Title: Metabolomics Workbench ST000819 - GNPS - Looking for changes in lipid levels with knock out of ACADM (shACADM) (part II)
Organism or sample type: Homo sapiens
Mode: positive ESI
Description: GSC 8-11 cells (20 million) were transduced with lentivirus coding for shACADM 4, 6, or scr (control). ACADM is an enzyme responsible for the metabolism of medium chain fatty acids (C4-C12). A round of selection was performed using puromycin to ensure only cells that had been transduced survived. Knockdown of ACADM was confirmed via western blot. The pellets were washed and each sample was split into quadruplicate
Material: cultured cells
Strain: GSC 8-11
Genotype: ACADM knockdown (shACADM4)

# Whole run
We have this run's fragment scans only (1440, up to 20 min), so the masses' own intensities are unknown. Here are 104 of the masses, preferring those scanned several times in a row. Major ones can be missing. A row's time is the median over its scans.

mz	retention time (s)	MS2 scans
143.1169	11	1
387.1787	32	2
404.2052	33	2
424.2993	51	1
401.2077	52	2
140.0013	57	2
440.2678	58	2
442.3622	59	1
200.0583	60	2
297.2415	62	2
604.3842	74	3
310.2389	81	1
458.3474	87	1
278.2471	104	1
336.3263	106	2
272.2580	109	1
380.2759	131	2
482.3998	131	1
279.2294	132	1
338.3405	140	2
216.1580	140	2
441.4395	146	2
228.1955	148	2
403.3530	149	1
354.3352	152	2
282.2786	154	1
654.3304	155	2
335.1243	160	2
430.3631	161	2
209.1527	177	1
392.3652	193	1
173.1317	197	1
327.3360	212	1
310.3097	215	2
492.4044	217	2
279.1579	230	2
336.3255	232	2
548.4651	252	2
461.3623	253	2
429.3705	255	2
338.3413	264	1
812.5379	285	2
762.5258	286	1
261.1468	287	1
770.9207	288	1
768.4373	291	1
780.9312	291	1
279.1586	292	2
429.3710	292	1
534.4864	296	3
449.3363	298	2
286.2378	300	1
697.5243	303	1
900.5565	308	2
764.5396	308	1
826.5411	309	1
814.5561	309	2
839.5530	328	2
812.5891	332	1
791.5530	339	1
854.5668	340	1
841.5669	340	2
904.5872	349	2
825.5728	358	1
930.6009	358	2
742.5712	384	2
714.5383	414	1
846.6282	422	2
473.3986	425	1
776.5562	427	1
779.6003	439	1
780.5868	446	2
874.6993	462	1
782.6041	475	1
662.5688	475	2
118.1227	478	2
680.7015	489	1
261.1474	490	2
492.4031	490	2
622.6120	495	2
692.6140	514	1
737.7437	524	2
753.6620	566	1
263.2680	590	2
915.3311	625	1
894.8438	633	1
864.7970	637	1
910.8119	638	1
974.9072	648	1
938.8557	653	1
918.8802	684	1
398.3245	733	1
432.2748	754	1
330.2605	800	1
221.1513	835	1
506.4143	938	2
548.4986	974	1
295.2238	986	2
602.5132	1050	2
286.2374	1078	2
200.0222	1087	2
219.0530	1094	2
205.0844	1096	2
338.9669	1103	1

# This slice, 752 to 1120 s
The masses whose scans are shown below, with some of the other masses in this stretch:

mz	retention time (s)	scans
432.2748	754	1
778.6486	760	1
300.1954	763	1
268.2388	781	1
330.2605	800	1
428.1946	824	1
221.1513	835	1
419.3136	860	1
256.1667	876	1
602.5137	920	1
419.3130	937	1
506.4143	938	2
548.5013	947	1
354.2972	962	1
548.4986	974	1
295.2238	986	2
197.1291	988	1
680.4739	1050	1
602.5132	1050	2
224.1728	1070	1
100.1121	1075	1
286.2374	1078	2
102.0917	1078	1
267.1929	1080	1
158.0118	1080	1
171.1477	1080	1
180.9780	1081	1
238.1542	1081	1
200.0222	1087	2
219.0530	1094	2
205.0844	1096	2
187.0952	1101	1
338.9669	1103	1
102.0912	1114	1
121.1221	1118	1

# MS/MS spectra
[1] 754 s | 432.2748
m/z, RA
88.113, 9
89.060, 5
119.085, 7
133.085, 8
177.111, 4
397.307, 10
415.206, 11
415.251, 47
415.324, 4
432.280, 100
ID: Precursor loses NH3 to 415.251. By mass alone: 119.085 C9H11+, 89.060 C4H9O2+.

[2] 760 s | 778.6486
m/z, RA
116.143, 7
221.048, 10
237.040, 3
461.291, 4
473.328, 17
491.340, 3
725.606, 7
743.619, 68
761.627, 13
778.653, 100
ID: Precursor loses NH3 to 761.627. By mass alone: 116.143 C7H18N+.

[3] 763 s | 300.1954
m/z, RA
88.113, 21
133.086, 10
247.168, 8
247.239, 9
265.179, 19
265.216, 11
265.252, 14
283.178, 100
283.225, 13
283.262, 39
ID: Unknown.

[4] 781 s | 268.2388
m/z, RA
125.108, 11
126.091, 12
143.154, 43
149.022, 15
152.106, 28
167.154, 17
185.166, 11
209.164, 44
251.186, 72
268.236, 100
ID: By mass alone: 167.154 C10H19N2+, 143.154 C8H19N2+, 125.108 C7H13N2+.

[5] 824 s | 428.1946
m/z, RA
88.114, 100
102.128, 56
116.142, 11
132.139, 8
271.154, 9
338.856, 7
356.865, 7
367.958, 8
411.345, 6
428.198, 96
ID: By mass alone: 132.139 C7H18NO+, 116.142 C7H18N+, 102.128 C6H16N+.

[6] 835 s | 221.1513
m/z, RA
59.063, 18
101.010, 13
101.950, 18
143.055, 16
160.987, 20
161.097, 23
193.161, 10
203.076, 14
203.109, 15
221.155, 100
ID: Unassigned.

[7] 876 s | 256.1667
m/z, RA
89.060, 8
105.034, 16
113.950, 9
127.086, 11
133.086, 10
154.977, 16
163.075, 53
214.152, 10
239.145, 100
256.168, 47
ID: By mass alone: 133.086 C6H13O3+, 89.060 C4H9O2+.

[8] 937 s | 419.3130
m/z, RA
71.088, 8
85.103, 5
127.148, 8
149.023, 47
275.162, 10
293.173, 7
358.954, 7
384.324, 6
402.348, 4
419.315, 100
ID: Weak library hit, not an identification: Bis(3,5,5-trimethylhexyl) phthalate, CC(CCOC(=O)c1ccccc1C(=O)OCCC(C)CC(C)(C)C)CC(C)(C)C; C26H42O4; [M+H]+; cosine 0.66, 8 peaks. Candidate ion formulas, none certain: C26H43O4+ 0.38. By mass alone: 127.148 C9H19+.

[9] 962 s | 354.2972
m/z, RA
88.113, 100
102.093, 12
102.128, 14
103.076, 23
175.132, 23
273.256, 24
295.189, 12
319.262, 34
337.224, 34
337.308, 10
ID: Precursor loses H2O + NH3 to 319.262. By mass alone: 102.128 C6H16N+.

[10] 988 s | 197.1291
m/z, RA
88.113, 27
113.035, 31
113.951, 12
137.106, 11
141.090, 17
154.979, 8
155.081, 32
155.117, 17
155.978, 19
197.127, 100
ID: Ion formula probably C10H17N2O2+. The call may need more than this one scan.
Peak assignments:
- 197.127 C10H17N2O2+ (precursor)
- 155.117 C8H15N2O+ (C2H2O lost)
- 155.081 C7H11N2O2+ (C3H6 lost)
- 141.090 C8H13O2+ (C2H4N2 lost)
- 137.106 C8H13N2+ (C2H4O2 lost)
- 113.035 C4H5N2O2+ (C6H12 lost)

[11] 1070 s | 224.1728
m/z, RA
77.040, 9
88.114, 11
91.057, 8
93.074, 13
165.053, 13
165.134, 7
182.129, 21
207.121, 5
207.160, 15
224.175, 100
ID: Unassigned.

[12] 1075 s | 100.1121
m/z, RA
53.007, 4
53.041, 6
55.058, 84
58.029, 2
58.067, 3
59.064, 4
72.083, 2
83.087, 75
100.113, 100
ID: The ion is C6H14N+.

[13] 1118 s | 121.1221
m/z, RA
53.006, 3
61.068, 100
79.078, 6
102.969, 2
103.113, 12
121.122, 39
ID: Ion formula probably C6H17O2+. Some main peaks are unassigned, so the spectrum may be mixed.

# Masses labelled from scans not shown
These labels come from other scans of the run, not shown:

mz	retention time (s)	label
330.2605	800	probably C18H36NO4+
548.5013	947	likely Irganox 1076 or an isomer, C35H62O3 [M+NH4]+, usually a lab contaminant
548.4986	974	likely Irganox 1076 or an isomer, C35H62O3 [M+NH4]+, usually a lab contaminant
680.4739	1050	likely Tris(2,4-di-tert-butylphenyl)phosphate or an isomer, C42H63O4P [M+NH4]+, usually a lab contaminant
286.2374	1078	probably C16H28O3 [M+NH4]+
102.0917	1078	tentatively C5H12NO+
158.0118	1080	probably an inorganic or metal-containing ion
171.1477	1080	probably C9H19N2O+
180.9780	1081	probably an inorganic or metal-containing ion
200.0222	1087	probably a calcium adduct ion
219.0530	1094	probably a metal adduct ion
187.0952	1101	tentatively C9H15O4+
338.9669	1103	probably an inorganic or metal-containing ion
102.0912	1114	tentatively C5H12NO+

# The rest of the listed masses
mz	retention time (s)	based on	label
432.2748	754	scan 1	unlabelled
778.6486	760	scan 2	unlabelled
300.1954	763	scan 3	unlabelled
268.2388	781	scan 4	unlabelled
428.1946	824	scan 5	unlabelled
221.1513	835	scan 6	unlabelled
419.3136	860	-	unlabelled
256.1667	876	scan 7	unlabelled
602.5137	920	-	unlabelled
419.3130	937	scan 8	unlabelled
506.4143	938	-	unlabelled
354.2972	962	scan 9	unlabelled
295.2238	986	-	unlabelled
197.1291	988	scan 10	tentatively C10H17N2O2+
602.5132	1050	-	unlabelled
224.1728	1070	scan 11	unlabelled
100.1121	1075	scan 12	probably C6H14N+
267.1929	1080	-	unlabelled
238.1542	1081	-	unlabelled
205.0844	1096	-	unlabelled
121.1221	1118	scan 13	tentatively C6H17O2+ (the spectrum may be mixed)